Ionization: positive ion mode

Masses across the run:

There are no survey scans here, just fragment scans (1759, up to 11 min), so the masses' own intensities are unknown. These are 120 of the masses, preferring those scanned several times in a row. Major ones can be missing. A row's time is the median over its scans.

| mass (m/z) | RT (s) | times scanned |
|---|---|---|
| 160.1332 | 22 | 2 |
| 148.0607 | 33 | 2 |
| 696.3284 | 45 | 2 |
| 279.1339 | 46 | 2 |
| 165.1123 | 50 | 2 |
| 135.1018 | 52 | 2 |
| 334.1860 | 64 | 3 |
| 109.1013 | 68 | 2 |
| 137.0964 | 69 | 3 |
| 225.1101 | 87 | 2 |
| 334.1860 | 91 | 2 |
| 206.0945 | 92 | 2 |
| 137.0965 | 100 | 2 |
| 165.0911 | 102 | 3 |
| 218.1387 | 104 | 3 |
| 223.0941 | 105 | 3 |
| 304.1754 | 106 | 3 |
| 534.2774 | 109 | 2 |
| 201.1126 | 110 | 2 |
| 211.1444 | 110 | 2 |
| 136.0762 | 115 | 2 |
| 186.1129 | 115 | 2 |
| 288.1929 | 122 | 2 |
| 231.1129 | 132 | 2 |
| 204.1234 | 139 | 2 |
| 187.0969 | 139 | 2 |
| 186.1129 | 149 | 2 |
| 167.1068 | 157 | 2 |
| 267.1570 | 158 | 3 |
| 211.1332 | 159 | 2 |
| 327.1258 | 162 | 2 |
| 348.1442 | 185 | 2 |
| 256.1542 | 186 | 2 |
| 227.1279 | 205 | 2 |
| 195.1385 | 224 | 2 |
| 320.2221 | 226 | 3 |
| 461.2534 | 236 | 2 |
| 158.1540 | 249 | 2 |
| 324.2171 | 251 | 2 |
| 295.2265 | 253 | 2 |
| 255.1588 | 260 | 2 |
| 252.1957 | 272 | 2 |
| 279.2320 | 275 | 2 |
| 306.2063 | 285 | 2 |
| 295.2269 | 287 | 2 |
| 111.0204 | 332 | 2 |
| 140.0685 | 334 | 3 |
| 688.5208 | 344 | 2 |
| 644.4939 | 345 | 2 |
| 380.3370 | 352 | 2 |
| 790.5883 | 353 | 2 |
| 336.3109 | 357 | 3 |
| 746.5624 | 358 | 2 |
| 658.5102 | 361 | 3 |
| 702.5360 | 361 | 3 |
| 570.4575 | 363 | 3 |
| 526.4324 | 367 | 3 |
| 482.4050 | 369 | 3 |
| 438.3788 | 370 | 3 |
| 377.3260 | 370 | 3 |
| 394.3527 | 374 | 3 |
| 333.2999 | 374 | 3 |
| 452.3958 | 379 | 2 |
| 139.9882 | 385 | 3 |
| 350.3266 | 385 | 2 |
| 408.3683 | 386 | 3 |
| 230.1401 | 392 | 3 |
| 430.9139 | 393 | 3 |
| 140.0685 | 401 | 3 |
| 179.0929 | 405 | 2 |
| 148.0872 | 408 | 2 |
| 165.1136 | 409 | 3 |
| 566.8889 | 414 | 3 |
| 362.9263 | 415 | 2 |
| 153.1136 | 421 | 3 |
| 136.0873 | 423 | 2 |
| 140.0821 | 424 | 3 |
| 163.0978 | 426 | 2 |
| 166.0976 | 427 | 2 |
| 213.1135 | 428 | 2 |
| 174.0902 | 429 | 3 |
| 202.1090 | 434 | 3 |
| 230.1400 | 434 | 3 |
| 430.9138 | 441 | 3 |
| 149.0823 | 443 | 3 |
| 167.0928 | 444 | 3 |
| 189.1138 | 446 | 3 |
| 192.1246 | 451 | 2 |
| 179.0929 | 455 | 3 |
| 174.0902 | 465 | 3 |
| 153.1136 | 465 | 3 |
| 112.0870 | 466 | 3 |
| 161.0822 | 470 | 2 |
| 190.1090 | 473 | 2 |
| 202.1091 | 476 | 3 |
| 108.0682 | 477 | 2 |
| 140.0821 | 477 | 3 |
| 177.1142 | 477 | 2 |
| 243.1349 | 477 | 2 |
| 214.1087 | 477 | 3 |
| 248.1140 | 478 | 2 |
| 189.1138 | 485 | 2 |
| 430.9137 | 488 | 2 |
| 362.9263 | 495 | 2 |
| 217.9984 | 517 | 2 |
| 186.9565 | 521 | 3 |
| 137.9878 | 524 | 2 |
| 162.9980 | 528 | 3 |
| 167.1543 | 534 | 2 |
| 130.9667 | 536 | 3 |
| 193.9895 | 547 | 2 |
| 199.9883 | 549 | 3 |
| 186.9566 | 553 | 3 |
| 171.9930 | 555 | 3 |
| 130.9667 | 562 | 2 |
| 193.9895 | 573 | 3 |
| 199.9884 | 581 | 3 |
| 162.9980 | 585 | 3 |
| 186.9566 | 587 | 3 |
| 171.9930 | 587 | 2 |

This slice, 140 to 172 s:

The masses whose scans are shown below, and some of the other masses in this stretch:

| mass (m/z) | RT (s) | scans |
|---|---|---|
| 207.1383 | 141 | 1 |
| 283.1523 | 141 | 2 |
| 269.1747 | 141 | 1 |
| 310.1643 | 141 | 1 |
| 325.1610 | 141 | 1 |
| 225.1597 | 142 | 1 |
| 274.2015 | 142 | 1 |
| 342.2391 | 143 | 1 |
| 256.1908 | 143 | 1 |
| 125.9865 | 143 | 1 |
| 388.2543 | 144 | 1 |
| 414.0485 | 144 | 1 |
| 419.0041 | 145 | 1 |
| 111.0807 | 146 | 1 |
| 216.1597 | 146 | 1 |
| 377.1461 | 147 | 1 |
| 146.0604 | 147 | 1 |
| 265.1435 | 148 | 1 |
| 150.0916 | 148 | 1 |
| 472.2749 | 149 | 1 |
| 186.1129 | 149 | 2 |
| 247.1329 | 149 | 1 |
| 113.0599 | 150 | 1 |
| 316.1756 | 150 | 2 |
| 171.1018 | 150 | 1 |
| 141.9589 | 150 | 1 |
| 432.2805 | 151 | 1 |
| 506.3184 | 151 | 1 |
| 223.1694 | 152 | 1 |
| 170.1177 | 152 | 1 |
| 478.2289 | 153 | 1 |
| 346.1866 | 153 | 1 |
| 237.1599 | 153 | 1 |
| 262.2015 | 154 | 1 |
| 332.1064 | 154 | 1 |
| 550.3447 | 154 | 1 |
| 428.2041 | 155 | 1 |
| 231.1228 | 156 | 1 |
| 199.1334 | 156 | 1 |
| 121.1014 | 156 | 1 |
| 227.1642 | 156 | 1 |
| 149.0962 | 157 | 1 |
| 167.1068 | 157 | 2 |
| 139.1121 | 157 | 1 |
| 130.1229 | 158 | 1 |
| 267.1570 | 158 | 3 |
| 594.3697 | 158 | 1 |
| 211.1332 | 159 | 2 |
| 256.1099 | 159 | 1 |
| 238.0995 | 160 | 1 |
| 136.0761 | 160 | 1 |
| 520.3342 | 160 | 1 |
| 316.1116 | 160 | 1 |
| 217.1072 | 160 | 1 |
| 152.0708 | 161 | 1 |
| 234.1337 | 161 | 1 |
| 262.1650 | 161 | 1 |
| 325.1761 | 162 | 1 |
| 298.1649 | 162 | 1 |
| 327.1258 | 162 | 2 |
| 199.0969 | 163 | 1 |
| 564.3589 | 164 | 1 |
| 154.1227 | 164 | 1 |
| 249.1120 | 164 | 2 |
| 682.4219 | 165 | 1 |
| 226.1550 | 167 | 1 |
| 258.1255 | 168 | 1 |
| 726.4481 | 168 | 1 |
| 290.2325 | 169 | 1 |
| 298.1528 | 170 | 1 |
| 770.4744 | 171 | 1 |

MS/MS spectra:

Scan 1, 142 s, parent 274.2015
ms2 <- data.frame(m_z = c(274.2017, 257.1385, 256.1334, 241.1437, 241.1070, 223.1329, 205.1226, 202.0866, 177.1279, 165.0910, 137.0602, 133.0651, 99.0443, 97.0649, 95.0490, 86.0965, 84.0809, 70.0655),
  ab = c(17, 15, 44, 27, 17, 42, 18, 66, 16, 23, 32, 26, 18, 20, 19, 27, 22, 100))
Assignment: Best ion formula, uncertain: C14H28NO4+.

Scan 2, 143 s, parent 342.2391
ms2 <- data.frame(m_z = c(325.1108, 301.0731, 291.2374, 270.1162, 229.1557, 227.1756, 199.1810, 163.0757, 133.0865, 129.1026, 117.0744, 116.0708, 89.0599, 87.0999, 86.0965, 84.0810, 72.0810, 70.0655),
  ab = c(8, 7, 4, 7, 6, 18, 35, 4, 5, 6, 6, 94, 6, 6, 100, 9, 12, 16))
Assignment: [M+H]+ of C17H31N3O4; a weak lead is Ile-Ile-Pro, CCC(C)C(N)C(=O)NC(C(=O)N1CCCC1C(=O)O)C(C)CC or something close to it.
Possible structures for C17H31N3O4 [M+H]+ (probability):
- 25% Ile-Ile-Pro, CCC(C)C(N)C(=O)NC(C(=O)N1CCCC1C(=O)O)C(C)CC
- 8% Ile-Leu-Pro, CCC(C)C(N)C(=O)NC(CC(C)C)C(=O)N1CCCC1C(=O)O
- 5% Leu-Ile-Pro, CCC(C)C(NC(=O)C(N)CC(C)C)C(=O)N1CCCC1C(=O)O
- 5% Leu-Leu-Pro, CC(C)CC(N)C(=O)NC(CC(C)C)C(=O)N1CCCC1C(=O)O
- 57% none of these

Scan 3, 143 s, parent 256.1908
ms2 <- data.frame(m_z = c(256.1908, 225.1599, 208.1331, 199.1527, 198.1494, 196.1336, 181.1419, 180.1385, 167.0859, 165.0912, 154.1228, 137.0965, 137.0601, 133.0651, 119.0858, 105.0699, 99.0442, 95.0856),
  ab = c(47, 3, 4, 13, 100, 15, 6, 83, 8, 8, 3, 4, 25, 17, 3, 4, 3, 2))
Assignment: Assigned product ions: 198.1494 C11H20NO2+, 196.1336 C11H18NO2+, 180.1385 C11H18NO+, 137.0965 C9H13O+, 137.0601 C8H9O2+, 133.0651 C9H9O+. C14H26NO3+; most likely C14H25NO3 as [M+H]+. No structure assigned.
Possible structures for C14H25NO3 [M+H]+ (probability):
- 19% CC(=O)CC(C)NCC1(CC(=O)O)CCCCC1 (in silico)
- 81% none of these

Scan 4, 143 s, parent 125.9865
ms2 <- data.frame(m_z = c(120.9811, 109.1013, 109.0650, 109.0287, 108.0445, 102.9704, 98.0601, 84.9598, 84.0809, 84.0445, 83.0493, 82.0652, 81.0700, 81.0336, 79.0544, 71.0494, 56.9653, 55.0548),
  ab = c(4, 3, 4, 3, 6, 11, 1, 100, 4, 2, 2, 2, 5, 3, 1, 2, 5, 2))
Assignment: Probably not a sample metabolite as such: calcium adduct ion, CaC3H4NO2+.

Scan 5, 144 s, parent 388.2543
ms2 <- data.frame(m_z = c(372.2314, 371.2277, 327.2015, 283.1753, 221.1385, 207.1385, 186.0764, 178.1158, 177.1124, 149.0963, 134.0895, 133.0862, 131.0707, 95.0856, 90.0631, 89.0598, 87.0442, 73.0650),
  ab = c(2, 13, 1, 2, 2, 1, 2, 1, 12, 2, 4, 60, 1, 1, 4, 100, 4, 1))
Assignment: Peaks explained: 371.2277 C16H35O9+, 177.1124 C8H17O4+, 133.0862 C6H13O3+, 89.0598 C4H9O2+, 87.0442 C4H7O2+. Likely Octaethylene glycol, OCCOCCOCCOCCOCCOCCOCCOCCO (C16H34O9, [M+NH4]+). Class: Organooxygen compounds.
Possible structures for C16H34O9 [M+NH4]+ (probability):
- 89% Octaethylene glycol, OCCOCCOCCOCCOCCOCCOCCOCCO
- 11% none of these

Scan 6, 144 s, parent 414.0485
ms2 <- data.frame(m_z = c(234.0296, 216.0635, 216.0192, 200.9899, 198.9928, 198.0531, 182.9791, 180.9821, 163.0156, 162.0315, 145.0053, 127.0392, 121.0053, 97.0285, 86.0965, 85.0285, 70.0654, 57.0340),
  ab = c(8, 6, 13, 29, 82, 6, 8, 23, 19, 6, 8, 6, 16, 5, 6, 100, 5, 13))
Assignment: Fragments: 198.9928 C6H9Cl2O3+, 180.9821 C6H7Cl2O2+, 85.0285 C4H5O2+. Composition C12H23Cl3NO8+; not identified further. Class: Organooxygen compounds.

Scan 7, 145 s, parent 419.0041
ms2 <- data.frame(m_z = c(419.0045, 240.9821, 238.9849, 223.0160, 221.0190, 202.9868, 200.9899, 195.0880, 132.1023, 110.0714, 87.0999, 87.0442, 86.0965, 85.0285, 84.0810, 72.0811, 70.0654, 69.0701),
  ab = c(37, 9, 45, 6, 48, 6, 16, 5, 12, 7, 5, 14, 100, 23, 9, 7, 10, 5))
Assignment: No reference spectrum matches. No confident formula. Fragments with one fitting formula: 132.1023 C6H14NO2+, 87.0442 C4H7O2+, 86.0965 C5H12N+, 85.0285 C4H5O2+, 70.0654 C4H8N+. Possible markers: 86.0965 (leucine or isoleucine immonium).

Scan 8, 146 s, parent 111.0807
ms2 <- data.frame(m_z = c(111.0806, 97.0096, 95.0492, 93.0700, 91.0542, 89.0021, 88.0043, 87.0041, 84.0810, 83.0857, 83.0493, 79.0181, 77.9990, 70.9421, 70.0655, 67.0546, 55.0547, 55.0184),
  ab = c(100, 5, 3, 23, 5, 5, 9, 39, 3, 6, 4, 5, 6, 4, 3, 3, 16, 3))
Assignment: Composition C7H11O+; not identified further. This scan alone may not settle the call.

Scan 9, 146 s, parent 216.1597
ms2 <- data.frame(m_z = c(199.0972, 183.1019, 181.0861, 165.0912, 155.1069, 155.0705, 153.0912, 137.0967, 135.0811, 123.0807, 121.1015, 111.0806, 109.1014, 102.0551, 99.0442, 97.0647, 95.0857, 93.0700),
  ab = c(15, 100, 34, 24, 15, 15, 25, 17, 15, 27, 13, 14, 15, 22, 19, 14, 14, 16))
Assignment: C11H22NO3+; most likely C11H21NO3 as [M+H]+. No structure assigned. This scan alone may not settle the call.

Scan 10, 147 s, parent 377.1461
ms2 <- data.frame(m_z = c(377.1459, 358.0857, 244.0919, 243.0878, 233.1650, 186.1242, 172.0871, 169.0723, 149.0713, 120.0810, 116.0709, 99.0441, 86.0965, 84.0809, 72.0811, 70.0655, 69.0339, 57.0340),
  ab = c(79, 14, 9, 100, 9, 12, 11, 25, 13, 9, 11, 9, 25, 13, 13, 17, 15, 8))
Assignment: Assigned ions: 243.0878 C12H11N4O2+, 169.0723 C6H9N4O2+, 86.0965 C5H12N+, 70.0655 C4H8N+. Likely Riboflavin, Cc1cc2nc3c(=O)[nH]c(=O)nc-3n(CC(O)C(O)C(O)CO)c2cc1C (C17H20N4O6, [M+H]+). Class: Pteridines and derivatives.
Possible structures for C17H20N4O6 [M+H]+ (probability):
- 76% Riboflavin, Cc1cc2nc3c(=O)[nH]c(=O)nc-3n(CC(O)C(O)C(O)CO)c2cc1C
- 7% Cc1cccc2c1nc1c(=O)n(C)c(=O)nc-1n2CC(O)C(O)C(O)CO
- 5% Cc1cc2nc3[nH]c(=O)n(CC(O)C(O)C(O)CO)c(=O)c3nc2cc1C
- 4% Cc1cc2nc(-c3nnco3)c(=O)n(CC(O)C(O)C(O)CO)c2cc1C
- 8% none of these

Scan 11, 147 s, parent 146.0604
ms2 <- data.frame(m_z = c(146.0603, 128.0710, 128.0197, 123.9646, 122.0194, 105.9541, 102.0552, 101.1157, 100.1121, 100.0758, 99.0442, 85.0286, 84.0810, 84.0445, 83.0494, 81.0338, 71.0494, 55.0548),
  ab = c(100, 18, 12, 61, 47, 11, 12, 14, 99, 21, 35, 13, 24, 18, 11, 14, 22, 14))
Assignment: Best ion formula, uncertain: C9H8NO+. Some main peaks are unassigned, so the spectrum may be mixed.

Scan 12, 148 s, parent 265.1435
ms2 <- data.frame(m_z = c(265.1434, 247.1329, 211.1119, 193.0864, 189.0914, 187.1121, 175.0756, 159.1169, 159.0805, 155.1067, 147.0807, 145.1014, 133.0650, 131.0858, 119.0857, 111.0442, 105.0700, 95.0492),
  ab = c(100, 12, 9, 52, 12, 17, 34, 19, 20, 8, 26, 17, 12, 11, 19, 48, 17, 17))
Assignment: Fragments: 193.0864 C11H13O3+, 175.0756 C11H11O2+, 147.0807 C10H11O+, 111.0442 C6H7O2+. Composition C15H21O4+; not identified further.

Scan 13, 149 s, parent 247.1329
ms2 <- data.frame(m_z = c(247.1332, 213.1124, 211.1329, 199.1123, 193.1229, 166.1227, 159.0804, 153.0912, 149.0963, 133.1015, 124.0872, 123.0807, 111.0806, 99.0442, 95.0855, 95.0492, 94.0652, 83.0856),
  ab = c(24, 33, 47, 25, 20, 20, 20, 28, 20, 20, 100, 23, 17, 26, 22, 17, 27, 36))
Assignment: Assigned product ions: 199.1123 C14H15O+, 153.0912 C9H13O2+, 123.0807 C8H11O+, 99.0442 C5H7O2+, 95.0855 C7H11+, 83.0856 C6H11+. Composition C15H19O3+; not identified further.

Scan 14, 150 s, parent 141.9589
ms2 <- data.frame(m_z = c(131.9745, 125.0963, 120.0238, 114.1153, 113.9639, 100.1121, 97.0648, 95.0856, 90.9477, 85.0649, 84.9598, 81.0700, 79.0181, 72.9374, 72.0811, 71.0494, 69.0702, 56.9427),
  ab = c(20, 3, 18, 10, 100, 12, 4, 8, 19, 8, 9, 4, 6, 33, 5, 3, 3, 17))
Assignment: Likely inorganic or metal-containing ion.

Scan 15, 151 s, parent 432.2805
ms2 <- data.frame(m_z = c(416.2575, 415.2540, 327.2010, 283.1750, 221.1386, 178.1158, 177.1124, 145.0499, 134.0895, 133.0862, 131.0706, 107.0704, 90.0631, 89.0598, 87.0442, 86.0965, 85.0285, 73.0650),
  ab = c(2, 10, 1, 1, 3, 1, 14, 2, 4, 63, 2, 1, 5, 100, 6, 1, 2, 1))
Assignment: Fragments: 415.2540 C18H39O10+, 177.1124 C8H17O4+, 133.0862 C6H13O3+, 89.0598 C4H9O2+. Likely Nonaethylene glycol, OCCOCCOCCOCCOCCOCCOCCOCCOCCO (C18H38O10, [M+NH4]+). Class: Organooxygen compounds.
Possible structures for C18H38O10 [M+NH4]+ (probability):
- 88% Nonaethylene glycol, OCCOCCOCCOCCOCCOCCOCCOCCOCCO
- 12% none of these

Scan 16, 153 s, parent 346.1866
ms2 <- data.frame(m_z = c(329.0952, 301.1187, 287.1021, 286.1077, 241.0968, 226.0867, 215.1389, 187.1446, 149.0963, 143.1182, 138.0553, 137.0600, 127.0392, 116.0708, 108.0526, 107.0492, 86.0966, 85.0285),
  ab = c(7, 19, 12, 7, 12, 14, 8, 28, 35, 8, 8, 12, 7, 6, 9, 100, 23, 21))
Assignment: Fragment formulas: 149.0963 C10H13O+, 137.0600 C8H9O2+, 107.0492 C7H7O+, 85.0285 C4H5O2+. Composition C16H28NO7+; not identified further.

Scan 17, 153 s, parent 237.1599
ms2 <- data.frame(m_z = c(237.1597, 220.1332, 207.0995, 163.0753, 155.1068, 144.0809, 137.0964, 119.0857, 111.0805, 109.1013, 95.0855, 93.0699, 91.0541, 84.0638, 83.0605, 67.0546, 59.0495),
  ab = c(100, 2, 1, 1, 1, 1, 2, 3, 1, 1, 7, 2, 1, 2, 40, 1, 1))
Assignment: Assigned product ions: 95.0855 C7H11+, 83.0605 C4H7N2+. C13H21N2O2+; most likely C13H20N2O2 as [M+H]+. No structure assigned.

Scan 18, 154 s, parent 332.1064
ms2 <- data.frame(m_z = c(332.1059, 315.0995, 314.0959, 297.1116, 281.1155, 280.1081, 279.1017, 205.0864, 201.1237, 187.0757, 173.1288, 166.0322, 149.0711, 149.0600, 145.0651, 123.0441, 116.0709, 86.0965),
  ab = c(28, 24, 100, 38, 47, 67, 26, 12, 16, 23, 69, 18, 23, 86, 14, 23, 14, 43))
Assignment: Fragment formulas: 314.0959 C16H16N3O2S+, 280.1081 C16H14N3O2+, 149.0600 C9H9O2+, 86.0965 C5H12N+. C16H18N3O3S+; most likely C16H17N3O3S as [M+H]+. No structure assigned. Class: Benzimidazoles.

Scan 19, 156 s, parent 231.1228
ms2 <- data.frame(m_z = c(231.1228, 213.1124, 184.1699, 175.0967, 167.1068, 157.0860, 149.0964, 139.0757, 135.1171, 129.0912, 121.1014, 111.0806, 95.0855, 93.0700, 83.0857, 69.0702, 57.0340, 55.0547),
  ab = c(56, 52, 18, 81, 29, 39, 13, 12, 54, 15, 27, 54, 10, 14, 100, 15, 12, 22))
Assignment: Fragment formulas: 175.0967 C8H15O4+, 111.0806 C7H11O+, 83.0857 C6H11+. Composition C11H19O5+; not identified further.

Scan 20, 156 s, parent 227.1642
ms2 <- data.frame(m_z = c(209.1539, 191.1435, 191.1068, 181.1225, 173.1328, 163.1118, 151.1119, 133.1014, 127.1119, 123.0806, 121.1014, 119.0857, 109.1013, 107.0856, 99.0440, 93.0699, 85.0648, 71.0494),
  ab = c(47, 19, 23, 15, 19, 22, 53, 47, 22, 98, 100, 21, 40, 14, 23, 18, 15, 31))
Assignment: Fragments: 151.1119 C10H15O+, 123.0806 C8H11O+, 121.1014 C9H13+. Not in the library, but it fragments like 7-methylidene-10-oxo-4-propan-2-ylundec-5-enoic acid (C=C(C=CC(CCC(=O)O)C(C)C)CCC(C)=O) offset by -26.0157 = -C2H2. Ion C13H23O3+, neutral C13H22O3. The scaffold is a hypothesis.

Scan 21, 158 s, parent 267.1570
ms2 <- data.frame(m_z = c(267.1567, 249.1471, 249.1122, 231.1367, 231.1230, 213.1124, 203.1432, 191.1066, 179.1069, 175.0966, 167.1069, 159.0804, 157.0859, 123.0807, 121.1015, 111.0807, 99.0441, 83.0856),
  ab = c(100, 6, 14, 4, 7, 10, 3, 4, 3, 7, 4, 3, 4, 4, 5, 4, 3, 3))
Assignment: C13H24NaO4+; most likely C13H24O4 as [M+Na]+. No structure assigned. This scan alone may not settle the call.

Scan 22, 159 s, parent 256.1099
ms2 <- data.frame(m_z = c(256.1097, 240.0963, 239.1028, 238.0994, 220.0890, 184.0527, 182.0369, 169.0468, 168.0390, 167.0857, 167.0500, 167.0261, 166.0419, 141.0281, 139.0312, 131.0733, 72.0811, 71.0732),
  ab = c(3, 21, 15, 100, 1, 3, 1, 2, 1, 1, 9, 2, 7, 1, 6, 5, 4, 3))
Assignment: Assigned product ions: 238.0994 C13H17ClNO+, 166.0419 C9H9ClN+, 139.0312 C8H8Cl+, 72.0811 C4H10N+. Neutral formula C13H18ClNO2 ([M+H]+); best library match Radafaxine, SMILES Clc1cccc(C2(O)OCC(C)(C)NC2C)c1. The isomer hydroxybupropion (CC(NC(C)(C)CO)C(=O)c1cccc(Cl)c1) fits about as well. Compound class: Organoheterocyclic compounds > Oxazinanes.

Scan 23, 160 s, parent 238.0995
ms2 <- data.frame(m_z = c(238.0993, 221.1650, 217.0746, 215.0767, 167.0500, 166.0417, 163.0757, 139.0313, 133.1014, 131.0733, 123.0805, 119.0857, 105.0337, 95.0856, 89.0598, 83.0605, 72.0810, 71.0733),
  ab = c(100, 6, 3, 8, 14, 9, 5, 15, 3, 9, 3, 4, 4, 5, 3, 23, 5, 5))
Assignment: Appears at about the same time as scan 22, and the two masses fit one molecule, C13H18ClNO2, as [M+H]+ there and [M+H-H2O]+ here. So this ion is probably C13H17ClNO+.

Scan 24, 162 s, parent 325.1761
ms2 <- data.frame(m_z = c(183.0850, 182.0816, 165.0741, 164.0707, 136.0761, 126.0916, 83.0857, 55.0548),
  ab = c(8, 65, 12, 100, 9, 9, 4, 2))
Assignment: C16H25N2O5+; most likely C16H24N2O5 as [M+H]+. No structure assigned. This scan alone may not settle the call.

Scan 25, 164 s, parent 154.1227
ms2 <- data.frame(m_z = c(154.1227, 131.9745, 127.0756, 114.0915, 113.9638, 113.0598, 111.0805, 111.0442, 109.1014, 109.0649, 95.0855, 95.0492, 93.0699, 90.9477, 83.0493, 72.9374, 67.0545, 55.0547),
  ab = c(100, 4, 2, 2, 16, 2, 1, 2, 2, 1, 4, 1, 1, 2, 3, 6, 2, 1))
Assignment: Assigned product ions: 114.0915 C6H12NO+, 109.1014 C8H13+, 95.0855 C7H11+, 93.0699 C7H9+, 83.0493 C5H7O+, 67.0545 C5H7+. Best ion formula, uncertain: C9H16NO+.

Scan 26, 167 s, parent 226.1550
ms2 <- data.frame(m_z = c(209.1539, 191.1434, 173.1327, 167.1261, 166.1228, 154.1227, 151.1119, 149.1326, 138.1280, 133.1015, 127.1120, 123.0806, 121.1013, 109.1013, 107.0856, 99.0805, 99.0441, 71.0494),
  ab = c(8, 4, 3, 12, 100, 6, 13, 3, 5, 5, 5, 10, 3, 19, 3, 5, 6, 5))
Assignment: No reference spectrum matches. Candidate ion formulas, none certain: C11H20N3O2+ 0.53. Assuming C11H20N3O2+: fragments: 166.1228 C10H16NO+, 151.1119 C10H15O+, 123.0806 C8H11O+, 109.1013 C8H13+.

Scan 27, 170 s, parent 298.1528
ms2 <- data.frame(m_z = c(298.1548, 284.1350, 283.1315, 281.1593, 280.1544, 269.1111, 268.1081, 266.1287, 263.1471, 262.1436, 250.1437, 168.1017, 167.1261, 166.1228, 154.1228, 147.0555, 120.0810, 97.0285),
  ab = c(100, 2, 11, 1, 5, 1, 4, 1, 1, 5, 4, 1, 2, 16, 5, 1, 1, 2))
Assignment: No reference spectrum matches. No confident formula. Fragments with one fitting formula: 166.1228 C10H16NO+, 154.1228 C9H16NO+, 120.0810 C8H10N+, 97.0285 C5H5O2+.

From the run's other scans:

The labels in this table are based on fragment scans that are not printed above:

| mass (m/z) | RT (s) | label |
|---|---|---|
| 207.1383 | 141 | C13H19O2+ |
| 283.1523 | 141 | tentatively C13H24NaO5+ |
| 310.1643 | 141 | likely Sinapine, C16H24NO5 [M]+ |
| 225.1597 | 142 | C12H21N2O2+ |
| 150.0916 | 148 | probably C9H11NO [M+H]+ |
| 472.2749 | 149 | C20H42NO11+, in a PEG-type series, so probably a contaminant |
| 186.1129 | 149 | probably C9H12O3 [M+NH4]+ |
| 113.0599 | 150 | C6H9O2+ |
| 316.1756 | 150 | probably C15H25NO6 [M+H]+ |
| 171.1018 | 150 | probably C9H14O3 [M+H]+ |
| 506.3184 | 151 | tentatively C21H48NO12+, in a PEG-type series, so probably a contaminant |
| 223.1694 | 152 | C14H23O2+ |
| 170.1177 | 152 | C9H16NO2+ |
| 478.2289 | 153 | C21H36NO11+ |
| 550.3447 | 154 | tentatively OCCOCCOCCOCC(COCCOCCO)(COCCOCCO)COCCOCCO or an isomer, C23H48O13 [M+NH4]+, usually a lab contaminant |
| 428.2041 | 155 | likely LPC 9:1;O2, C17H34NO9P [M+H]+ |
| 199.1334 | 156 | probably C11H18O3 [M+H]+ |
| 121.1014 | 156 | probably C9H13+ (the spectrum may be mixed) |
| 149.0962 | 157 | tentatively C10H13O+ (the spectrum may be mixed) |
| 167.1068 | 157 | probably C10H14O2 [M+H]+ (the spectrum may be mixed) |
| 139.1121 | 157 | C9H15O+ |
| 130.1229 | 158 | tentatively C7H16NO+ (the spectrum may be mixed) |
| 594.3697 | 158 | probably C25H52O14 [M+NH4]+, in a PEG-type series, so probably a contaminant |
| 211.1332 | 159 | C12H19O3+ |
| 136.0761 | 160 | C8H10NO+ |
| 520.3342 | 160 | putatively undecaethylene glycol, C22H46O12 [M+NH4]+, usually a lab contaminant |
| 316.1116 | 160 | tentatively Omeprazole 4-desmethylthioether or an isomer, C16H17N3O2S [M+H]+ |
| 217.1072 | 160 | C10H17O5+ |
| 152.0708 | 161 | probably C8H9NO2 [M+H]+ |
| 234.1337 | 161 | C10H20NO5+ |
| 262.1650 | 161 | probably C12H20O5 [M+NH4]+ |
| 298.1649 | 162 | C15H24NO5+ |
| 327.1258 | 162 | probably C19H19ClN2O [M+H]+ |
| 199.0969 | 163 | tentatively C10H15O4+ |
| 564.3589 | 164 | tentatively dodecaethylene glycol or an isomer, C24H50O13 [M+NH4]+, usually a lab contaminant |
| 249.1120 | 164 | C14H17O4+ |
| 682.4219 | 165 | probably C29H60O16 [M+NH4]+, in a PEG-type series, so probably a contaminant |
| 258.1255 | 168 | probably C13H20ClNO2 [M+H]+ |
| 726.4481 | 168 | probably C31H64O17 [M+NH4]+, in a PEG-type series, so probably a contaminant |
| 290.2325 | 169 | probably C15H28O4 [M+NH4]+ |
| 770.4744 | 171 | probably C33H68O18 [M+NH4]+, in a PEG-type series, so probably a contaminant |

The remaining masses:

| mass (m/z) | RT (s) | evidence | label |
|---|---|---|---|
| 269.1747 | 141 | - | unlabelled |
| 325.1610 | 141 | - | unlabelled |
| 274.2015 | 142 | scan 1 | tentatively C14H28NO4+ |
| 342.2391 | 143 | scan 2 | tentatively Ile-Ile-Pro or an isomer, C17H31N3O4 [M+H]+ |
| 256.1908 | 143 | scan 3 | probably C14H25NO3 [M+H]+ |
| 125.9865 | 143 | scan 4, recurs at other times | probably a calcium adduct ion (perhaps background, or a peak's tail) |
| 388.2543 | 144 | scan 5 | likely Octaethylene glycol, C16H34O9 [M+NH4]+, usually a lab contaminant |
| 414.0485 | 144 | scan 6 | C12H23Cl3NO8+ |
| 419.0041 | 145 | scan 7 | unlabelled |
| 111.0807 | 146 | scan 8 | probably C7H11O+ |
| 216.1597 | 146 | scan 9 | probably C11H21NO3 [M+H]+ |
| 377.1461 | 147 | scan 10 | likely Riboflavin, C17H20N4O6 [M+H]+ |
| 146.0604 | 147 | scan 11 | tentatively C9H8NO+ (the spectrum may be mixed) |
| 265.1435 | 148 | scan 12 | C15H21O4+ |
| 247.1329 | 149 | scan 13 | C15H19O3+ |
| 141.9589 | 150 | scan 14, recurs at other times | probably an inorganic or metal-containing ion (perhaps background, or a peak's tail) |
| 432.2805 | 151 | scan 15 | likely Nonaethylene glycol, C18H38O10 [M+NH4]+, usually a lab contaminant |
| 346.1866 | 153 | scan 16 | C16H28NO7+ |
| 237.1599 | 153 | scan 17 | probably C13H20N2O2 [M+H]+ |
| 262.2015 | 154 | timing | probably [M+NH4]+ of the molecule that gives 267.1570 (C13H24O4) |
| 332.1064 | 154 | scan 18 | probably C16H17N3O3S [M+H]+ |
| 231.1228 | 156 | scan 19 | C11H19O5+ |
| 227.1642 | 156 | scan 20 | C13H23O3+ |
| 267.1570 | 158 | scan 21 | probably C13H24O4 [M+Na]+ |
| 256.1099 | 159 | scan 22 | putatively Radafaxine or an isomer, C13H18ClNO2 [M+H]+ |
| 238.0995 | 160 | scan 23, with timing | probably [M+H-H2O]+ of the molecule that gives 256.1099 (putatively Radafaxine or an isomer) |
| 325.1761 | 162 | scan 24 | probably C16H24N2O5 [M+H]+ |
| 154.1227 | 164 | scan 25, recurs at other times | tentatively C9H16NO+ (perhaps background, or a peak's tail) |
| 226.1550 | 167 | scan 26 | unlabelled |
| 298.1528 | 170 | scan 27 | unlabelled |

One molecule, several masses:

- At 158 s, 2 masses probably come from one molecule, C13H24O4: 267.1570 [M+Na]+ and 262.2015 [M+NH4]+.
- At 159 s, 2 masses probably come from one molecule, putatively Radafaxine or an isomer (C13H18ClNO2): 256.1099 [M+H]+ and 238.0995 [M+H-H2O]+.